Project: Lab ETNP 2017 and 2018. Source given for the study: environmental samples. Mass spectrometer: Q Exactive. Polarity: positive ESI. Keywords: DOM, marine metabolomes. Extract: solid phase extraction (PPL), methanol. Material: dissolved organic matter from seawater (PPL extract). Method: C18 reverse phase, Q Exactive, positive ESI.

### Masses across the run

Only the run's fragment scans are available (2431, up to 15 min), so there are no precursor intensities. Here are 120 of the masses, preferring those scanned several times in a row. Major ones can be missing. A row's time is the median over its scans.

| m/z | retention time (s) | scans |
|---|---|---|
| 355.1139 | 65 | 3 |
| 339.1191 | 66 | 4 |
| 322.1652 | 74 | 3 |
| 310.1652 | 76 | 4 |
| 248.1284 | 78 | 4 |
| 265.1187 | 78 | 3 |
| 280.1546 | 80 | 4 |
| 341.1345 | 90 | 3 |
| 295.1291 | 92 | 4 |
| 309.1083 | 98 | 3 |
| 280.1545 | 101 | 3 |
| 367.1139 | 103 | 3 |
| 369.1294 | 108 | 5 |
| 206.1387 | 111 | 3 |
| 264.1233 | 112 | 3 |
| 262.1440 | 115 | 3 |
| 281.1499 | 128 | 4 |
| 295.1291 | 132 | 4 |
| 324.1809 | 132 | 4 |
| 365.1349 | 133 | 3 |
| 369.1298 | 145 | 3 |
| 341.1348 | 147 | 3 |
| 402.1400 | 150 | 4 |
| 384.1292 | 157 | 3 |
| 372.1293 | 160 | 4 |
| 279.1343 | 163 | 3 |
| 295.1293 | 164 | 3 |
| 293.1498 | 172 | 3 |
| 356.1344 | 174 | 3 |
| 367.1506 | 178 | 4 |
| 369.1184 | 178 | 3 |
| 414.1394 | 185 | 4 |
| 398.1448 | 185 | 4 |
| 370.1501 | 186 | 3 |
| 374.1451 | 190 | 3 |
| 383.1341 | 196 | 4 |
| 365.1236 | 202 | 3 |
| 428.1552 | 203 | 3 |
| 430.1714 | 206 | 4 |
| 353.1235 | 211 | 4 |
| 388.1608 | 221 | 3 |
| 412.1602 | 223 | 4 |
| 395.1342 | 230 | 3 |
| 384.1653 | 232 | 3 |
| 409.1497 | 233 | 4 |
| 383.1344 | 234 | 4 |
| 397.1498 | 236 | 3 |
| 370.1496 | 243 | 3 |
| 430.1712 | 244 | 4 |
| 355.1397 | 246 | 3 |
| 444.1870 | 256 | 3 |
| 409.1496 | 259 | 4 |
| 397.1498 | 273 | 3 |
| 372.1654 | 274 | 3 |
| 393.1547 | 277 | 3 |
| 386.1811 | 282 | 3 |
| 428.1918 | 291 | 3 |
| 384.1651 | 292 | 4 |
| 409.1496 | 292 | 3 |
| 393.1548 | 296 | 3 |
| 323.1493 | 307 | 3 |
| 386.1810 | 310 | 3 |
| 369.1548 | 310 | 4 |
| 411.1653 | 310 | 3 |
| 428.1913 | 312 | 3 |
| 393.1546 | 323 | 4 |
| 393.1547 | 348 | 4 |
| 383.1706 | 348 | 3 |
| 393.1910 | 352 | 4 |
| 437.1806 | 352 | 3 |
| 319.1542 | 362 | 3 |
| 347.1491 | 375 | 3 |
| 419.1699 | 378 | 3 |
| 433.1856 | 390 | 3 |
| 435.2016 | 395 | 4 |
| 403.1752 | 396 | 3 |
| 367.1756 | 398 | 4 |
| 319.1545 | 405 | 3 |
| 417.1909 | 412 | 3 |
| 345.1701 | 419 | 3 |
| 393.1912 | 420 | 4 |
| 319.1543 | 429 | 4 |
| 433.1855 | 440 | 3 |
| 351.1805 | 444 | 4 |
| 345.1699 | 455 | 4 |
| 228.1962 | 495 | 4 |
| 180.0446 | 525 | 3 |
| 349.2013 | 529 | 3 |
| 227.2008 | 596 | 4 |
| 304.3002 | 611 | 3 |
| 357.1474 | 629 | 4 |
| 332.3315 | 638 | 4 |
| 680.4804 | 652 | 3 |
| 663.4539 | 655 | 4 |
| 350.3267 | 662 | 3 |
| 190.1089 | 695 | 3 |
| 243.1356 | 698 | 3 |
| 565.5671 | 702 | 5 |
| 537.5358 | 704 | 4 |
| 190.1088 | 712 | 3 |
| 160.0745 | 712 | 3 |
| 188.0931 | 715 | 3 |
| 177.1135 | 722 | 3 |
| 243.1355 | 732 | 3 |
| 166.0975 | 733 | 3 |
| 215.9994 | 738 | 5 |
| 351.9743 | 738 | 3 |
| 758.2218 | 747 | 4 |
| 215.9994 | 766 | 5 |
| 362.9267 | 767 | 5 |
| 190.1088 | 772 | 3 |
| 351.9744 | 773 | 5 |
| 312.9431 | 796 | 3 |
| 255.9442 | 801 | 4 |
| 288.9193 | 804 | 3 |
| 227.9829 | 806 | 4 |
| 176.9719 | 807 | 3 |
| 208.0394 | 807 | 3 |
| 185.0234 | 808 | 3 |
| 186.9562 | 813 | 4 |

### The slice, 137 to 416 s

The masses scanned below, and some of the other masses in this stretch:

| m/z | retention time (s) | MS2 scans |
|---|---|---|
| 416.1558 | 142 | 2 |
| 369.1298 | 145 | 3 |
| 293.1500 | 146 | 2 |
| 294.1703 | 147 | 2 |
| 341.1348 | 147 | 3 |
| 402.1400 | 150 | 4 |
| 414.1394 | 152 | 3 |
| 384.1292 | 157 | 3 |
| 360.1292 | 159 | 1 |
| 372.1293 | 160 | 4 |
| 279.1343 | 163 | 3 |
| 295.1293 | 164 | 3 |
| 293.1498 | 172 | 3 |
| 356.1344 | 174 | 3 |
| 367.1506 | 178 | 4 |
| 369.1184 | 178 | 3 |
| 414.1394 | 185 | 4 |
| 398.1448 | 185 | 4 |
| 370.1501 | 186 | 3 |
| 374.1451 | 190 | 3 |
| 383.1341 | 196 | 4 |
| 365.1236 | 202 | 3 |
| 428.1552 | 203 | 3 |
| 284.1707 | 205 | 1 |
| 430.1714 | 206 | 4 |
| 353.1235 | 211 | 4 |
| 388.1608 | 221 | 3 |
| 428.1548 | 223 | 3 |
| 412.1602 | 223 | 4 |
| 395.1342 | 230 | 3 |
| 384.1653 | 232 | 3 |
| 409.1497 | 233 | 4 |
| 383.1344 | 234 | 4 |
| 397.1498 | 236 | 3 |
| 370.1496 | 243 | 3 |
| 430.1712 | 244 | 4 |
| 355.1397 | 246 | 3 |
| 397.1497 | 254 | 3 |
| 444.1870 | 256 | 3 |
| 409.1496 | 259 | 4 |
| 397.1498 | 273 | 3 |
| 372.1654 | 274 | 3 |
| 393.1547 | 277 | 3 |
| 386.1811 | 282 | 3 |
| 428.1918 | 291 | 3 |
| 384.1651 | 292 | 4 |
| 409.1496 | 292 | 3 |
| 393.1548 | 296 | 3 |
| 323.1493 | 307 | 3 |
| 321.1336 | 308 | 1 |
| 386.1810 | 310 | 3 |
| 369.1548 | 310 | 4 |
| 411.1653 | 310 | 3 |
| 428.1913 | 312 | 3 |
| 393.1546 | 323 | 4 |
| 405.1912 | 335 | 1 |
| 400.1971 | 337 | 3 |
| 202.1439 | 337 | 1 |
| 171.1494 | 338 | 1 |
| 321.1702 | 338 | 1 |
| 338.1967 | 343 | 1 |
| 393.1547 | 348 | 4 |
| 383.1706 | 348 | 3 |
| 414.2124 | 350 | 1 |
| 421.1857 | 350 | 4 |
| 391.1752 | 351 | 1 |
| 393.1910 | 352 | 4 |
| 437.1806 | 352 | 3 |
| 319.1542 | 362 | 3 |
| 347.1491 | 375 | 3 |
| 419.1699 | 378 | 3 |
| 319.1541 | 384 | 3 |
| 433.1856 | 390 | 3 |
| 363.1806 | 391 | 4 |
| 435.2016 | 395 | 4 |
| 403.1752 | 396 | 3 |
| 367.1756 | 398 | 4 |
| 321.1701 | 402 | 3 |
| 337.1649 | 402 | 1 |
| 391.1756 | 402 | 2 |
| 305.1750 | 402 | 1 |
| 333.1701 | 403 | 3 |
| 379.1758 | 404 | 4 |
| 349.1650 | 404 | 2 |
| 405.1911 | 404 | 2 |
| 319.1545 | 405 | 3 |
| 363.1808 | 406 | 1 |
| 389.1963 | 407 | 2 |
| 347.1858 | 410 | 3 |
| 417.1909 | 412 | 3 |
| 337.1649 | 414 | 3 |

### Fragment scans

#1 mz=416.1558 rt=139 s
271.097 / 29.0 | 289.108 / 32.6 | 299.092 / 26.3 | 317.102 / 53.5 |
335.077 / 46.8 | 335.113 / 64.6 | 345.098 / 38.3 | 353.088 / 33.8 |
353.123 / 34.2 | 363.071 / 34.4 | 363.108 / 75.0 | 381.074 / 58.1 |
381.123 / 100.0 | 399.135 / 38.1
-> Likely formula C18H22O10 ([M+NH4]+, ion C18H26NO10+). (p = 0.97).
Assigned peaks: 363.108: C18H19O8+ (2 H2O + NH3 lost); 353.123: C17H21O8+ (CH5NO2 lost); 353.088: C16H17O9+; 345.098: C18H17O7+; 335.113: C17H19O7+; 335.077: C16H15O8+; 317.102: C17H17O6+; 299.092: C17H15O5+; 289.108: C16H17O5+; 271.097: C16H15O4+

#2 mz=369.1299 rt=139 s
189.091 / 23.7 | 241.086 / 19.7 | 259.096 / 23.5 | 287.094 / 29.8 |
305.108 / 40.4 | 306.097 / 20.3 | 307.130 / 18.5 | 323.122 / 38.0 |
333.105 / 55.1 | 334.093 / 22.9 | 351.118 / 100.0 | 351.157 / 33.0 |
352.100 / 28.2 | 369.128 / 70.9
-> The ion is C16H21N2O8+. A better scan would help confirm this.

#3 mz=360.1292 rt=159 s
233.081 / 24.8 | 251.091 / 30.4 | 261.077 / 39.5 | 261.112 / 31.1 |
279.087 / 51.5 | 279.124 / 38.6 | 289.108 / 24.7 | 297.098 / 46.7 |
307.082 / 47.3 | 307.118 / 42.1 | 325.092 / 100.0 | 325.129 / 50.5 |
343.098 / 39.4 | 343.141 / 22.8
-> Likely formula C15H18O9 ([M+NH4]+, ion C15H22NO9+). (p = 0.98).
Assigned peaks: 325.092: C15H17O8+ (H2O + NH3 lost); 307.082: C15H15O7+ (2 H2O + NH3 lost); 297.098: C14H17O7+ (CH5NO2 lost); 279.087: C14H15O6+; 261.077: C14H13O5+; 251.091: C13H15O5+; 233.081: C13H13O4+

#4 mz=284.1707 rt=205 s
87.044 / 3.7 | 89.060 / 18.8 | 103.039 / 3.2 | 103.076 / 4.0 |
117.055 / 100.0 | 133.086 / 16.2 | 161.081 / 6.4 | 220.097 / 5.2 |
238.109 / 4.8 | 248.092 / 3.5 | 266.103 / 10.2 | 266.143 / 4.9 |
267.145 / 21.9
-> Likely formula C11H22O7 ([M+NH4]+, ion C11H26NO7+). (p = 0.99). Class: Carboxylic acids and derivatives.
Assigned peaks: 267.145: C11H23O7+ (NH3 lost); 133.086: C6H13O3+; 117.055: C5H9O3+; 103.076: C5H11O2+; 89.060: C4H9O2+

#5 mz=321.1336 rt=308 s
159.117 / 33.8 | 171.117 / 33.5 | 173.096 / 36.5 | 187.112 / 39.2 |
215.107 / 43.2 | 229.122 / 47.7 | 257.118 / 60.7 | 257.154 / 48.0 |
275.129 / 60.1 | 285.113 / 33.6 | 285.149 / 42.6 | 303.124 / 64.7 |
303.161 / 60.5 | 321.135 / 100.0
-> The ion is C17H21O6+. (p = 1.00).
Assigned peaks: 321.135: precursor; 303.124: C17H19O5+ (H2O lost); 285.113: C17H17O4+ (2 H2O lost); 275.129: C16H19O4+ (CH2O2 lost); 257.118: C16H17O3+ (CH2O2 + H2O lost); 229.122: C15H17O2+ (C2H4O4 lost); 215.107: C14H15O2+; 187.112: C13H15O+; 173.096: C12H13O+; 171.117: C13H15+; 159.117: C12H15+

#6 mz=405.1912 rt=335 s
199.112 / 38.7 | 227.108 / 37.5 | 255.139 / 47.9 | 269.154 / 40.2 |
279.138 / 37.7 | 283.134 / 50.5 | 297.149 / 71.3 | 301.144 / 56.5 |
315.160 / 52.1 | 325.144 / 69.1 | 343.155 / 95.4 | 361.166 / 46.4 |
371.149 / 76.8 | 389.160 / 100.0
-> Likely formula C22H28O7 ([M+H]+, ion C22H29O7+). (p = 0.86).
Assigned peaks: 389.160: C21H25O7+ (CH4 lost); 371.149: C21H23O6+; 361.166: C20H25O6+ (C2H4O lost); 343.155: C20H23O5+ (C2H6O2 lost); 325.144: C20H21O4+; 315.160: C19H23O4+ (C3H6O3 lost); 301.144: C18H21O4+; 297.149: C19H21O3+; 283.134: C18H19O3+; 279.138: C19H19O2+; 269.154: C18H21O2+; 255.139: C17H19O2+; 227.108: C15H15O2+; 199.112: C14H15O+

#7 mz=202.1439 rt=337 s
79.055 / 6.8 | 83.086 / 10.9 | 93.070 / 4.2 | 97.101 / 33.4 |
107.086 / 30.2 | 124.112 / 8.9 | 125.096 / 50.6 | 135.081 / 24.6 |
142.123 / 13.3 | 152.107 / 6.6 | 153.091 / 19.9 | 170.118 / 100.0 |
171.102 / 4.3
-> The ion is C10H20NO3+. (p = 1.00). Class: Fatty Acyls.
Assigned peaks: 171.102: C9H15O3+ (CH5N lost); 170.118: C9H16NO2+ (CH4O lost); 153.091: C9H13O2+; 152.107: C9H14NO+; 142.123: C8H16NO+ (C2H4O2 lost); 135.081: C9H11O+; 125.096: C8H13O+ (C2H7NO2 lost); 124.112: C8H14N+ (C2H6O3 lost); 107.086: C8H11+; 97.101: C7H13+; 93.070: C7H9+; 83.086: C6H11+; 79.055: C6H7+

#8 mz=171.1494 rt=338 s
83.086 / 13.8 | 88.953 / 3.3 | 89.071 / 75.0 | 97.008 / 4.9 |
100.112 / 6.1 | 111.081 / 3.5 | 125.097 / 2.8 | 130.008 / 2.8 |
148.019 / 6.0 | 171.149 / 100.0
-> Likely formula C9H18N2O ([M+H]+, ion C9H19N2O+). (p = 0.91).
Assigned peaks: 171.149: precursor; 111.081: C7H11O+ (C2H8N2 lost); 100.112: C6H14N+ (C3H5NO lost); 89.071: C3H9N2O+ (C6H10 lost); 83.086: C6H11+ (C3H8N2O lost)
Possible structures for C9H18N2O [M+H]+ (probability): 2-amino-N-cyclohexylpropanamide, CC(N)C(=O)NC1CCCCC1, p=0.08; 2-(methylamino)-N-(1-methylcyclopentyl)acetamide, CNCC(=O)NC1(C)CCCC1, p=0.04; 1-Cyclohexyl-3-ethylurea, CCNC(=O)NC1CCCCC1, p=0.04; other, p=0.84

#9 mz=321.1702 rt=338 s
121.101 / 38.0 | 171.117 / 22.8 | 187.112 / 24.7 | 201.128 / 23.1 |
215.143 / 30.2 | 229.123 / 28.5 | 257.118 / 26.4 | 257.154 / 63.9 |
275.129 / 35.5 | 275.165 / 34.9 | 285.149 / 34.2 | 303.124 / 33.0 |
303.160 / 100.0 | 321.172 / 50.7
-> The ion is C18H25O5+. (p = 1.00).
Assigned peaks: 321.172: precursor; 303.160: C18H23O4+ (H2O lost); 285.149: C18H21O3+ (2 H2O lost); 275.165: C17H23O3+ (CH2O2 lost); 275.129: C16H19O4+ (C2H6O lost); 257.154: C17H21O2+ (CH2O2 + H2O lost); 257.118: C16H17O3+; 229.123: C15H17O2+ (C3H8O3 lost); 215.143: C15H19O+; 201.128: C14H17O+; 187.112: C13H15O+; 171.117: C13H15+; 121.101: C9H13+

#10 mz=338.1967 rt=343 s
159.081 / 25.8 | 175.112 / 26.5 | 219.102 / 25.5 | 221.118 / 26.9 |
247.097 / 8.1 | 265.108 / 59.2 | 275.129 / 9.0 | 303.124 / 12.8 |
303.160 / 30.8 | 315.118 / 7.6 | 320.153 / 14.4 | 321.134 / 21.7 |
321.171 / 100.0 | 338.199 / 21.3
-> The ion is C18H28NO5+. (p = 1.00).
Assigned peaks: 338.199: precursor; 321.171: C18H25O5+ (NH3 lost); 303.160: C18H23O4+ (H2O + NH3 lost); 275.129: C16H19O4+; 265.108: C14H17O5+ (C4H11N lost); 221.118: C13H17O3+; 219.102: C13H15O3+; 175.112: C12H15O+; 159.081: C11H11O+

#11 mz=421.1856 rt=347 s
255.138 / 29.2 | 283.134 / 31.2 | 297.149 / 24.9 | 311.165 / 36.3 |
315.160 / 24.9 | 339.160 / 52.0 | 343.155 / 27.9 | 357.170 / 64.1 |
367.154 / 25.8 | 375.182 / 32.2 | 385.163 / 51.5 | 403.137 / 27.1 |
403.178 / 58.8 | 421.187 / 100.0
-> Likely formula C22H28O8 ([M+H]+, ion C22H29O8+). (p = 0.90).
Assigned peaks: 421.187: precursor; 375.182: C21H27O6+ (CH2O2 lost); 367.154: C22H23O5+ (3 H2O lost); 357.170: C21H25O5+ (CH2O2 + H2O lost); 343.155: C20H23O5+ (C2H6O3 lost); 339.160: C21H23O4+; 315.160: C19H23O4+; 311.165: C20H23O3+; 297.149: C19H21O3+; 283.134: C18H19O3+; 255.138: C17H19O2+

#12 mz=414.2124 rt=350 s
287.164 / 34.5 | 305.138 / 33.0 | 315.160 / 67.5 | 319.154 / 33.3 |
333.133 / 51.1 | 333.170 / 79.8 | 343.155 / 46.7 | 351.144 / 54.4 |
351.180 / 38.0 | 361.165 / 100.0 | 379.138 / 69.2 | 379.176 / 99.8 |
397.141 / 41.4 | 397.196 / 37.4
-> Likely formula C20H28O8 ([M+NH4]+, ion C20H32NO8+). (p = 0.95).
Assigned peaks: 379.176: C20H27O7+ (H2O + NH3 lost); 361.165: C20H25O6+ (2 H2O + NH3 lost); 351.180: C19H27O6+ (CH5NO2 lost); 351.144: C18H23O7+; 343.155: C20H23O5+; 333.170: C19H25O5+; 333.133: C18H21O6+; 319.154: C18H23O5+; 315.160: C19H23O4+; 305.138: C17H21O5+; 287.164: C18H23O3+

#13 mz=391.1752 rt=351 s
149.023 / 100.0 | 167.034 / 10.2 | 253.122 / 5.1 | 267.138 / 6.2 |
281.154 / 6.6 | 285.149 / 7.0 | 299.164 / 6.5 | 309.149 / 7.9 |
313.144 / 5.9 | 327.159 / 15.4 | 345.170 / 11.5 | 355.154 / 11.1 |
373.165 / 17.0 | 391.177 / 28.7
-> The ion is C21H27O7+. (p = 1.00).
Assigned peaks: 391.177: precursor; 373.165: C21H25O6+ (H2O lost); 355.154: C21H23O5+ (2 H2O lost); 345.170: C20H25O5+ (CH2O2 lost); 327.159: C20H23O4+ (CH2O2 + H2O lost); 313.144: C19H21O4+ (C2H6O3 lost); 309.149: C20H21O3+; 299.164: C19H23O3+ (C2H4O4 lost); 285.149: C18H21O3+; 281.154: C19H21O2+; 267.138: C18H19O2+; 253.122: C17H17O2+; 167.034: C8H7O4+; 149.023: C8H5O3+

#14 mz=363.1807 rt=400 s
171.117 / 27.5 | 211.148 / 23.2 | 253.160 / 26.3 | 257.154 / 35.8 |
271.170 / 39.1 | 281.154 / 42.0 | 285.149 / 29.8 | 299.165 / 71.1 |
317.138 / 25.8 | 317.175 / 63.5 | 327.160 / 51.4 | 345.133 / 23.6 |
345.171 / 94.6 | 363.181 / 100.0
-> The ion is C20H27O6+. (p = 1.00).
Assigned peaks: 363.181: precursor; 345.171: C20H25O5+ (H2O lost); 327.160: C20H23O4+ (2 H2O lost); 317.175: C19H25O4+ (CH2O2 lost); 317.138: C18H21O5+ (C2H6O lost); 299.165: C19H23O3+ (CH2O2 + H2O lost); 285.149: C18H21O3+ (C2H6O3 lost); 281.154: C19H21O2+; 271.170: C18H23O2+ (C2H4O4 lost); 257.154: C17H21O2+; 253.160: C18H21O+; 211.148: C16H19+; 171.117: C13H15+

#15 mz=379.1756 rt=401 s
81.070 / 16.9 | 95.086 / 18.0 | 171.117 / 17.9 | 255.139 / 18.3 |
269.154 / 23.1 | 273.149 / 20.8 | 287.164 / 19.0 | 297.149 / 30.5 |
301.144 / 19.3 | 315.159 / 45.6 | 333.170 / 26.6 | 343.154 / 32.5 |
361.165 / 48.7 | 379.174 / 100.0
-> The ion is C20H27O7+. (p = 1.00).
Assigned peaks: 379.174: precursor; 361.165: C20H25O6+ (H2O lost); 343.154: C20H23O5+ (2 H2O lost); 333.170: C19H25O5+ (CH2O2 lost); 315.159: C19H23O4+ (CH2O2 + H2O lost); 301.144: C18H21O4+ (C2H6O3 lost); 297.149: C19H21O3+; 287.164: C18H23O3+ (C2H4O4 lost); 273.149: C17H21O3+; 269.154: C18H21O2+; 255.139: C17H19O2+; 171.117: C13H15+; 95.086: C7H11+; 81.070: C6H9+

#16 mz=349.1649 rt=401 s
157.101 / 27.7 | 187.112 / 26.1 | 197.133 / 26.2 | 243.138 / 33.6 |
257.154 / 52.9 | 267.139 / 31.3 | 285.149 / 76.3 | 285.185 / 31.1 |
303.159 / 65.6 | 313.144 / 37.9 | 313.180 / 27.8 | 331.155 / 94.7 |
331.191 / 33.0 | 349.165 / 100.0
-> The ion is C19H25O6+. (p = 1.00).
Assigned peaks: 349.165: precursor; 331.155: C19H23O5+ (H2O lost); 313.144: C19H21O4+ (2 H2O lost); 303.159: C18H23O4+ (CH2O2 lost); 285.149: C18H21O3+ (CH2O2 + H2O lost); 267.139: C18H19O2+; 257.154: C17H21O2+ (C2H4O4 lost); 243.138: C16H19O2+; 197.133: C15H17+; 187.112: C13H15O+; 157.101: C12H13+

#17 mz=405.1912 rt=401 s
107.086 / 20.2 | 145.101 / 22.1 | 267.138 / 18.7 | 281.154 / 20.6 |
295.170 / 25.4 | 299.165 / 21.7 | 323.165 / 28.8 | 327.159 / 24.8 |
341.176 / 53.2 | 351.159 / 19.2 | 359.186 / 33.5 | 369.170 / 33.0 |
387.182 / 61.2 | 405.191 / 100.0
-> Likely formula C22H28O7 ([M+H]+, ion C22H29O7+). (p = 0.83).
Assigned peaks: 405.191: precursor; 387.182: C22H27O6+ (H2O lost); 369.170: C22H25O5+ (2 H2O lost); 359.186: C21H27O5+ (CH2O2 lost); 351.159: C22H23O4+ (3 H2O lost); 341.176: C21H25O4+ (CH2O2 + H2O lost); 327.159: C20H23O4+ (C2H6O3 lost); 323.165: C21H23O3+; 299.165: C19H23O3+; 295.170: C20H23O2+; 281.154: C19H21O2+; 267.138: C18H19O2+; 145.101: C11H13+; 107.086: C8H11+

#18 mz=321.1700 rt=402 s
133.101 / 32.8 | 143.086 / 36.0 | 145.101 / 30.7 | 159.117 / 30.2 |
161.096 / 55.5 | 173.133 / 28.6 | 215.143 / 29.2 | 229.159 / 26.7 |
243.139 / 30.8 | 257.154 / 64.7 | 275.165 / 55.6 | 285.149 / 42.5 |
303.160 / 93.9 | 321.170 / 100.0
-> The ion is C18H25O5+. (p = 1.00).
Assigned peaks: 321.170: precursor; 303.160: C18H23O4+ (H2O lost); 285.149: C18H21O3+ (2 H2O lost); 275.165: C17H23O3+ (CH2O2 lost); 257.154: C17H21O2+ (CH2O2 + H2O lost); 243.139: C16H19O2+ (C2H6O3 lost); 229.159: C16H21O+ (C2H4O4 lost); 215.143: C15H19O+; 173.133: C13H17+; 161.096: C11H13O+; 159.117: C12H15+; 145.101: C11H13+; 143.086: C11H11+; 133.101: C10H13+

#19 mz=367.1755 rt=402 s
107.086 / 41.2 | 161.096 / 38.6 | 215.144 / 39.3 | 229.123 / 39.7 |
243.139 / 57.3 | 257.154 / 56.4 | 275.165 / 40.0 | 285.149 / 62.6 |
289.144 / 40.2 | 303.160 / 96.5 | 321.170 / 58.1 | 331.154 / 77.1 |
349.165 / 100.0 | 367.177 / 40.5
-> The ion is C19H27O7+. (p = 1.00).
Assigned peaks: 367.177: precursor; 349.165: C19H25O6+ (H2O lost); 331.154: C19H23O5+ (2 H2O lost); 321.170: C18H25O5+ (CH2O2 lost); 303.160: C18H23O4+ (CH2O2 + H2O lost); 289.144: C17H21O4+ (C2H6O3 lost); 285.149: C18H21O3+; 275.165: C17H23O3+ (C2H4O4 lost); 257.154: C17H21O2+; 243.139: C16H19O2+; 229.123: C15H17O2+; 215.144: C15H19O+; 161.096: C11H13O+; 107.086: C8H11+

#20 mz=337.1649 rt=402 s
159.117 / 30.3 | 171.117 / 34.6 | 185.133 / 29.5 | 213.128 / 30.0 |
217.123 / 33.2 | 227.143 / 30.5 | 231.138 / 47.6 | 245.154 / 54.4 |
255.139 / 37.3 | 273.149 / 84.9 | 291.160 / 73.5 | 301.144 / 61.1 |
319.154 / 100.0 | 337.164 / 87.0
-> Likely formula C18H24O6 ([M+H]+, ion C18H25O6+). (p = 0.98).
Assigned peaks: 337.164: precursor; 319.154: C18H23O5+ (H2O lost); 301.144: C18H21O4+ (2 H2O lost); 291.160: C17H23O4+ (CH2O2 lost); 273.149: C17H21O3+ (CH2O2 + H2O lost); 255.139: C17H19O2+; 245.154: C16H21O2+ (C2H4O4 lost); 231.138: C15H19O2+; 227.143: C16H19O+; 217.123: C14H17O2+; 213.128: C15H17O+; 185.133: C14H17+; 171.117: C13H15+; 159.117: C12H15+

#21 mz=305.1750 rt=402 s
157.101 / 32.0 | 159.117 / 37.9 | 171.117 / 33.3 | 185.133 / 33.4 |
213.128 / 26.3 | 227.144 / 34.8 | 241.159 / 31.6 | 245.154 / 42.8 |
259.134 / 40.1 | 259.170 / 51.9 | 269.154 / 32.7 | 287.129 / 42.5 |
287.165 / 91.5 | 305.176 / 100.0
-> The ion is C18H25O4+. (p = 1.00).
Assigned peaks: 305.176: precursor; 287.165: C18H23O3+ (H2O lost); 269.154: C18H21O2+ (2 H2O lost); 259.170: C17H23O2+ (CH2O2 lost); 259.134: C16H19O3+ (C2H6O lost); 245.154: C16H21O2+ (C2H4O2 lost); 241.159: C17H21O+ (CH2O2 + H2O lost); 227.144: C16H19O+ (C2H6O3 lost); 213.128: C15H17O+ (C3H8O3 lost); 185.133: C14H17+; 171.117: C13H15+; 159.117: C12H15+; 157.101: C12H13+

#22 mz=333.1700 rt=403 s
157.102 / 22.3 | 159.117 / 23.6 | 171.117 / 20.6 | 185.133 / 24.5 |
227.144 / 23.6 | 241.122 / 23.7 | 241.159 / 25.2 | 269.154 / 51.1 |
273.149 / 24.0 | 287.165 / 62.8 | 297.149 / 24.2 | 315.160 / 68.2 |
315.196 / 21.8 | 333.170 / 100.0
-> The ion is C19H25O5+. (p = 1.00).
Assigned peaks: 333.170: precursor; 315.160: C19H23O4+ (H2O lost); 297.149: C19H21O3+ (2 H2O lost); 287.165: C18H23O3+ (CH2O2 lost); 273.149: C17H21O3+ (C2H4O2 lost); 269.154: C18H21O2+ (CH2O2 + H2O lost); 241.159: C17H21O+ (C2H4O4 lost); 241.122: C16H17O2+ (C3H8O3 lost); 227.144: C16H19O+; 185.133: C14H17+; 171.117: C13H15+; 159.117: C12H15+; 157.102: C12H13+

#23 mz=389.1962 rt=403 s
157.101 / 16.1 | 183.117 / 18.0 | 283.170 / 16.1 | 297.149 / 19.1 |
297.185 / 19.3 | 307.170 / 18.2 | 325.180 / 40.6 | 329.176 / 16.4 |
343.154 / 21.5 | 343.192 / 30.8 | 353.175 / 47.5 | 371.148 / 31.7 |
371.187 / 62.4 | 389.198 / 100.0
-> The ion is C22H29O6+. (p = 1.00).
Assigned peaks: 389.198: precursor; 371.187: C22H27O5+ (H2O lost); 353.175: C22H25O4+ (2 H2O lost); 343.192: C21H27O4+ (CH2O2 lost); 343.154: C20H23O5+ (C2H6O lost); 329.176: C20H25O4+ (C2H4O2 lost); 325.180: C21H25O3+ (CH2O2 + H2O lost); 307.170: C21H23O2+; 297.185: C20H25O2+ (C2H4O4 lost); 297.149: C19H21O3+ (C3H8O3 lost); 283.170: C19H23O2+; 183.117: C14H15+; 157.101: C12H13+

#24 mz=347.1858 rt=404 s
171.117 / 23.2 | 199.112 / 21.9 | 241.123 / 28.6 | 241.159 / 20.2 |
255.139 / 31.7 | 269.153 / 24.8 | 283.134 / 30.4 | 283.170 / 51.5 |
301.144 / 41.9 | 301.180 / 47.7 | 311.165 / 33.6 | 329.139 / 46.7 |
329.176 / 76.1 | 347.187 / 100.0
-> The ion is C20H27O5+. (p = 1.00).
Assigned peaks: 347.187: precursor; 329.176: C20H25O4+ (H2O lost); 311.165: C20H23O3+ (2 H2O lost); 301.180: C19H25O3+ (CH2O2 lost); 301.144: C18H21O4+ (C2H6O lost); 283.170: C19H23O2+ (CH2O2 + H2O lost); 283.134: C18H19O3+; 269.153: C18H21O2+ (C2H6O3 lost); 255.139: C17H19O2+ (C3H8O3 lost); 241.159: C17H21O+; 241.123: C16H17O2+; 199.112: C14H15O+; 171.117: C13H15+

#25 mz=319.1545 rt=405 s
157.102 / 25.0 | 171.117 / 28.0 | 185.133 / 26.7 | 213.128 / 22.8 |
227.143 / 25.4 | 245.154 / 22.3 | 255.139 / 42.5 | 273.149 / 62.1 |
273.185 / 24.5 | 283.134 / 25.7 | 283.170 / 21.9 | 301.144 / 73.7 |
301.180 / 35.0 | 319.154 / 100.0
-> The ion is C18H23O5+. (p = 1.00).
Assigned peaks: 319.154: precursor; 301.144: C18H21O4+ (H2O lost); 283.134: C18H19O3+ (2 H2O lost); 273.149: C17H21O3+ (CH2O2 lost); 255.139: C17H19O2+ (CH2O2 + H2O lost); 245.154: C16H21O2+ (C2H2O3 lost); 227.143: C16H19O+ (C2H4O4 lost); 213.128: C15H17O+; 185.133: C14H17+; 171.117: C13H15+; 157.102: C12H13+

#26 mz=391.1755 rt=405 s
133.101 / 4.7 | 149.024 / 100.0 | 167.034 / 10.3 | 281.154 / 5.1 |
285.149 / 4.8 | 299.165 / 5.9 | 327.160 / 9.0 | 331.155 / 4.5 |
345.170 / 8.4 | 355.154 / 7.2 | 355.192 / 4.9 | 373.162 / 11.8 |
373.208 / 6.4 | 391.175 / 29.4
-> Likely formula C21H26O7 ([M+H]+, ion C21H27O7+). (p = 0.82).
Assigned peaks: 391.175: precursor; 355.154: C21H23O5+ (2 H2O lost); 345.170: C20H25O5+ (CH2O2 lost); 331.155: C19H23O5+ (C2H4O2 lost); 327.160: C20H23O4+ (CH2O2 + H2O lost); 299.165: C19H23O3+ (C2H4O4 lost); 285.149: C18H21O3+; 281.154: C19H21O2+; 167.034: C8H7O4+; 149.024: C8H5O3+; 133.101: C10H13+

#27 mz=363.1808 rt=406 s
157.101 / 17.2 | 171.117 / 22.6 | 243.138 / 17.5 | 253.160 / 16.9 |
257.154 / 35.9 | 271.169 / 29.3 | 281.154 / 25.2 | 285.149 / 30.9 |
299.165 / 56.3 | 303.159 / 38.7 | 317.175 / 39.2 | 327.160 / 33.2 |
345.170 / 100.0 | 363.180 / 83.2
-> Likely formula C20H26O6 ([M+H]+, ion C20H27O6+). (p = 0.93).
Assigned peaks: 363.180: precursor; 345.170: C20H25O5+ (H2O lost); 327.160: C20H23O4+ (2 H2O lost); 317.175: C19H25O4+ (CH2O2 lost); 303.159: C18H23O4+ (C2H4O2 lost); 299.165: C19H23O3+ (CH2O2 + H2O lost); 285.149: C18H21O3+ (C2H6O3 lost); 281.154: C19H21O2+; 271.169: C18H23O2+ (C2H4O4 lost); 257.154: C17H21O2+; 253.160: C18H21O+; 243.138: C16H19O2+; 171.117: C13H15+; 157.101: C12H13+

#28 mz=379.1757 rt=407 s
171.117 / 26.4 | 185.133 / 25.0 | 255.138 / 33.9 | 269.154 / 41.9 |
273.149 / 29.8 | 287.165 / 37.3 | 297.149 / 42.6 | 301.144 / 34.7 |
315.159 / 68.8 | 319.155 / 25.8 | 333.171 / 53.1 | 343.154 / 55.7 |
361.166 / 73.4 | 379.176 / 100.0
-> Likely formula C20H26O7 ([M+H]+, ion C20H27O7+). (p = 0.92).
Assigned peaks: 379.176: precursor; 361.166: C20H25O6+ (H2O lost); 343.154: C20H23O5+ (2 H2O lost); 333.171: C19H25O5+ (CH2O2 lost); 319.155: C18H23O5+ (C2H4O2 lost); 315.159: C19H23O4+ (CH2O2 + H2O lost); 301.144: C18H21O4+ (C2H6O3 lost); 297.149: C19H21O3+; 287.165: C18H23O3+ (C2H4O4 lost); 273.149: C17H21O3+; 269.154: C18H21O2+; 255.138: C17H19O2+; 185.133: C14H17+; 171.117: C13H15+

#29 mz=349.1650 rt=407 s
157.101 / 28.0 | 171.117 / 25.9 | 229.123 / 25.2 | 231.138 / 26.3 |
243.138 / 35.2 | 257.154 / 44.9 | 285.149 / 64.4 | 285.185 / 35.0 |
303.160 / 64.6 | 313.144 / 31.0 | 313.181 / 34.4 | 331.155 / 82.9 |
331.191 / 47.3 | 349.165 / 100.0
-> The ion is C19H25O6+. (p = 1.00).
Assigned peaks: 349.165: precursor; 331.155: C19H23O5+ (H2O lost); 313.144: C19H21O4+ (2 H2O lost); 303.160: C18H23O4+ (CH2O2 lost); 285.149: C18H21O3+ (CH2O2 + H2O lost); 257.154: C17H21O2+ (C2H4O4 lost); 243.138: C16H19O2+; 231.138: C15H19O2+; 229.123: C15H17O2+; 171.117: C13H15+; 157.101: C12H13+

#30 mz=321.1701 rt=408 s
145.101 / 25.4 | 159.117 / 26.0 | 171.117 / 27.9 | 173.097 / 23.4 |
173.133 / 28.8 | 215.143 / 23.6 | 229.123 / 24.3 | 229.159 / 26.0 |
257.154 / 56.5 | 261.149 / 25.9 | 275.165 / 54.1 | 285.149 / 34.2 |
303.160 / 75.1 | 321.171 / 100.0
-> The ion is C18H25O5+. (p = 1.00).
Assigned peaks: 321.171: precursor; 303.160: C18H23O4+ (H2O lost); 285.149: C18H21O3+ (2 H2O lost); 275.165: C17H23O3+ (CH2O2 lost); 261.149: C16H21O3+ (C2H4O2 lost); 257.154: C17H21O2+ (CH2O2 + H2O lost); 229.159: C16H21O+ (C2H4O4 lost); 229.123: C15H17O2+ (C3H8O3 lost); 215.143: C15H19O+; 173.133: C13H17+; 173.097: C12H13O+; 171.117: C13H15+; 159.117: C12H15+; 145.101: C11H13+

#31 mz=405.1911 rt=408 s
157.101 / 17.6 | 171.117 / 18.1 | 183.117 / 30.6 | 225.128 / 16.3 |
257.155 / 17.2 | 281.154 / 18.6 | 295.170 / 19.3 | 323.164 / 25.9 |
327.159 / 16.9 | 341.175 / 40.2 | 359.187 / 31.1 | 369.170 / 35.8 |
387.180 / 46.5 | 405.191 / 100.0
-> Likely formula C22H28O7 ([M+H]+, ion C22H29O7+). (p = 0.85).
Assigned peaks: 405.191: precursor; 387.180: C22H27O6+ (H2O lost); 369.170: C22H25O5+ (2 H2O lost); 359.187: C21H27O5+ (CH2O2 lost); 341.175: C21H25O4+ (CH2O2 + H2O lost); 327.159: C20H23O4+ (C2H6O3 lost); 323.164: C21H23O3+; 295.170: C20H23O2+; 281.154: C19H21O2+; 257.155: C17H21O2+; 225.128: C16H17O+; 183.117: C14H15+; 171.117: C13H15+; 157.101: C12H13+

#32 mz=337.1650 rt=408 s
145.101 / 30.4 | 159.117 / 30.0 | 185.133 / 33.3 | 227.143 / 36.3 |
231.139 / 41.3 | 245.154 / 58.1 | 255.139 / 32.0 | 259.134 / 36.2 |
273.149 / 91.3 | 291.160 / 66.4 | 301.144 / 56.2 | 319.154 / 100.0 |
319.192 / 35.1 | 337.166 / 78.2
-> Likely formula C18H24O6 ([M+H]+, ion C18H25O6+). (p = 0.98).
Assigned peaks: 337.166: precursor; 319.154: C18H23O5+ (H2O lost); 301.144: C18H21O4+ (2 H2O lost); 291.160: C17H23O4+ (CH2O2 lost); 273.149: C17H21O3+ (CH2O2 + H2O lost); 259.134: C16H19O3+ (C2H6O3 lost); 245.154: C16H21O2+ (C2H4O4 lost); 231.139: C15H19O2+; 227.143: C16H19O+; 185.133: C14H17+; 159.117: C12H15+; 145.101: C11H13+

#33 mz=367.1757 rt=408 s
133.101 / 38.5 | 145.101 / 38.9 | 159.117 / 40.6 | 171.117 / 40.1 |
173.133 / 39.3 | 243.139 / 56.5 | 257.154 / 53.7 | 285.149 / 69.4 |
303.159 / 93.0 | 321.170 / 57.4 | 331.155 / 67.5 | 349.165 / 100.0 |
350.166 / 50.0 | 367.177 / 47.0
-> Likely formula C19H26O7 ([M+H]+, ion C19H27O7+). (p = 0.96).
Assigned peaks: 367.177: precursor; 349.165: C19H25O6+ (H2O lost); 331.155: C19H23O5+ (2 H2O lost); 321.170: C18H25O5+ (CH2O2 lost); 303.159: C18H23O4+ (CH2O2 + H2O lost); 285.149: C18H21O3+; 257.154: C17H21O2+; 243.139: C16H19O2+; 173.133: C13H17+; 171.117: C13H15+; 159.117: C12H15+; 145.101: C11H13+; 133.101: C10H13+

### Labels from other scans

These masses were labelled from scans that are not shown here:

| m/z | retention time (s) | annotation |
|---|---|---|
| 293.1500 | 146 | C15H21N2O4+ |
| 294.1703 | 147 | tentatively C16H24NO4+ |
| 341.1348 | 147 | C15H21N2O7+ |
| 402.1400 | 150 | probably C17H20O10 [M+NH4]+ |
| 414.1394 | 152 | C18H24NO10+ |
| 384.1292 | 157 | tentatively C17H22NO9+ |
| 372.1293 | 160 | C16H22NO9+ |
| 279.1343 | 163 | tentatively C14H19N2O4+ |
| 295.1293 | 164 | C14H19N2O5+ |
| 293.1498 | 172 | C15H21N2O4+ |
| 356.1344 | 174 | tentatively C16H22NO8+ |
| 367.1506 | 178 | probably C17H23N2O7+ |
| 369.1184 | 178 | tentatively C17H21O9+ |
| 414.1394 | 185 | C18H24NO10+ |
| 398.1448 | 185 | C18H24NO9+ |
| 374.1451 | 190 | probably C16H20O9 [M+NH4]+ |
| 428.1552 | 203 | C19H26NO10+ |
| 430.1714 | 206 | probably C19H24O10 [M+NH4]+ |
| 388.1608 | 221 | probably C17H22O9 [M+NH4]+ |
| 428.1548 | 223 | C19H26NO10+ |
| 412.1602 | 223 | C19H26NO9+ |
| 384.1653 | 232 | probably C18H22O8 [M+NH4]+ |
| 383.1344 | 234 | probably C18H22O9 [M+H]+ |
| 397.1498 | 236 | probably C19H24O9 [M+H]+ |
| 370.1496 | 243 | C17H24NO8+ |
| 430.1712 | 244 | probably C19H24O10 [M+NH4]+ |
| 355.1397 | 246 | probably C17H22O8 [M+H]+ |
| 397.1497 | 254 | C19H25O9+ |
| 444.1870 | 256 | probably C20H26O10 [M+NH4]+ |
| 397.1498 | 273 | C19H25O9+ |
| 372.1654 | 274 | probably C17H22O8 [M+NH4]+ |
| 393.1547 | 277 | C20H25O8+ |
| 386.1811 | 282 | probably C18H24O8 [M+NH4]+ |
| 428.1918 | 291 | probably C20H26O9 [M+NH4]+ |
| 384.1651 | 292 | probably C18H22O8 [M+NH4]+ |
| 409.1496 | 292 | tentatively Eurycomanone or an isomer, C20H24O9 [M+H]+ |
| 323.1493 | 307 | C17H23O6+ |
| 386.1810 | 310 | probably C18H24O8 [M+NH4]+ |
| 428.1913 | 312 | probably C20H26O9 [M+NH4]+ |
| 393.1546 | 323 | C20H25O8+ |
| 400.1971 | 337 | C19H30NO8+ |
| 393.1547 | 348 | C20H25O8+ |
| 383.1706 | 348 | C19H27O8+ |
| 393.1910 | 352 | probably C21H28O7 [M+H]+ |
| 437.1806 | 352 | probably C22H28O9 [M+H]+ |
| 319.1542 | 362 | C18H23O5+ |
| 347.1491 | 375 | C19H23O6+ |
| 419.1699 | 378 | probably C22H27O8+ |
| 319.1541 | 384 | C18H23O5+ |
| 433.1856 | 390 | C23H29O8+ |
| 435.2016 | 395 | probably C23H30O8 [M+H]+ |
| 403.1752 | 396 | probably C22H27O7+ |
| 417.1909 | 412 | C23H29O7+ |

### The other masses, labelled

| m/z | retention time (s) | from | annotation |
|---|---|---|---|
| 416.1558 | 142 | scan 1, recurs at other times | probably C18H22O10 [M+NH4]+ (perhaps background, or a peak's tail) |
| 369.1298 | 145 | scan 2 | probably C16H21N2O8+ |
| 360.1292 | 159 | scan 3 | probably C15H18O9 [M+NH4]+ |
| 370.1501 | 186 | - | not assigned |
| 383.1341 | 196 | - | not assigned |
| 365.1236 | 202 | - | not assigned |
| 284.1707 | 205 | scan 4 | probably C11H22O7 [M+NH4]+ |
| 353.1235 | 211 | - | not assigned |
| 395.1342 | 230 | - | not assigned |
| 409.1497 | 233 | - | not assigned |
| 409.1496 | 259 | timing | probably [M+H-H2O]+ of the molecule that gives 444.1870 (C20H26O10) |
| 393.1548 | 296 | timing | probably [M+H-H2O]+ of the molecule that gives 428.1918 (C20H26O9) |
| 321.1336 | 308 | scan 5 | C17H21O6+ |
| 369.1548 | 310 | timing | probably [M+H]+ of the molecule that gives 386.1810 (C18H24O8) |
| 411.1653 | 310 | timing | probably [M+H]+ of the molecule that gives 428.1913 (C20H26O9) |
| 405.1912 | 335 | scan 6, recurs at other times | probably C22H28O7 [M+H]+ (perhaps background, or a peak's tail) |
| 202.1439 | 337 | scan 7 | C10H20NO3+ |
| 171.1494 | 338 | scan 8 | probably C9H18N2O [M+H]+ |
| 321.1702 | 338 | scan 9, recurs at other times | C18H25O5+ (perhaps background, or a peak's tail) |
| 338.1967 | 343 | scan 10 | C18H28NO5+ |
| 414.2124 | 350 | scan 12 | probably C20H28O8 [M+NH4]+ |
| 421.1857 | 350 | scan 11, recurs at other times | probably C22H28O8 [M+H]+ (perhaps background, or a peak's tail) |
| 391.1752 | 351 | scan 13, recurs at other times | C21H27O7+ (perhaps background, or a peak's tail) |
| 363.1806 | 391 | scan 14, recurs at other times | C20H27O6+ (perhaps background, or a peak's tail) |
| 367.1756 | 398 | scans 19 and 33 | probably C19H26O7 [M+H]+ |
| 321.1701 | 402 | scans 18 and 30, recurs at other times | C18H25O5+ (perhaps background, or a peak's tail) |
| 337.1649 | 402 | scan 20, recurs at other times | probably C18H24O6 [M+H]+ (perhaps background, or a peak's tail) |
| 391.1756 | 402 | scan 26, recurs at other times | probably C21H26O7 [M+H]+ (perhaps background, or a peak's tail) |
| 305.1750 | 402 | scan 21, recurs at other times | C18H25O4+ (perhaps background, or a peak's tail) |
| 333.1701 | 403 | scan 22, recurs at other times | C19H25O5+ (perhaps background, or a peak's tail) |
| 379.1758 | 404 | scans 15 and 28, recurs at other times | probably C20H26O7 [M+H]+ (perhaps background, or a peak's tail) |
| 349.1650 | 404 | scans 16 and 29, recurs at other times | C19H25O6+ (perhaps background, or a peak's tail) |
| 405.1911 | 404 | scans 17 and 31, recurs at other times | probably C22H28O7 [M+H]+ (perhaps background, or a peak's tail) |
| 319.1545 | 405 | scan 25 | C18H23O5+ |
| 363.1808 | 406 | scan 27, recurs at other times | probably C20H26O6 [M+H]+ (perhaps background, or a peak's tail) |
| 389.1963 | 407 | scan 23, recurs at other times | C22H29O6+ (perhaps background, or a peak's tail) |
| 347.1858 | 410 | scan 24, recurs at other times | C20H27O5+ (perhaps background, or a peak's tail) |
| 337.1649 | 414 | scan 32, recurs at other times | probably C18H24O6 [M+H]+ (perhaps background, or a peak's tail) |

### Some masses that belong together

- At 256 s, 2 masses probably come from one molecule, C20H26O10: 444.1870 [M+NH4]+ and 409.1496 [M+H-H2O]+.
- At 291 s, 2 masses probably come from one molecule, C20H26O9: 428.1918 [M+NH4]+ and 393.1548 [M+H-H2O]+.
- At 310 s, 2 masses probably come from one molecule, C18H24O8: 386.1810 [M+NH4]+ and 369.1548 [M+H]+.
- At 312 s, 2 masses probably come from one molecule, C20H26O9: 428.1913 [M+NH4]+ and 411.1653 [M+H]+.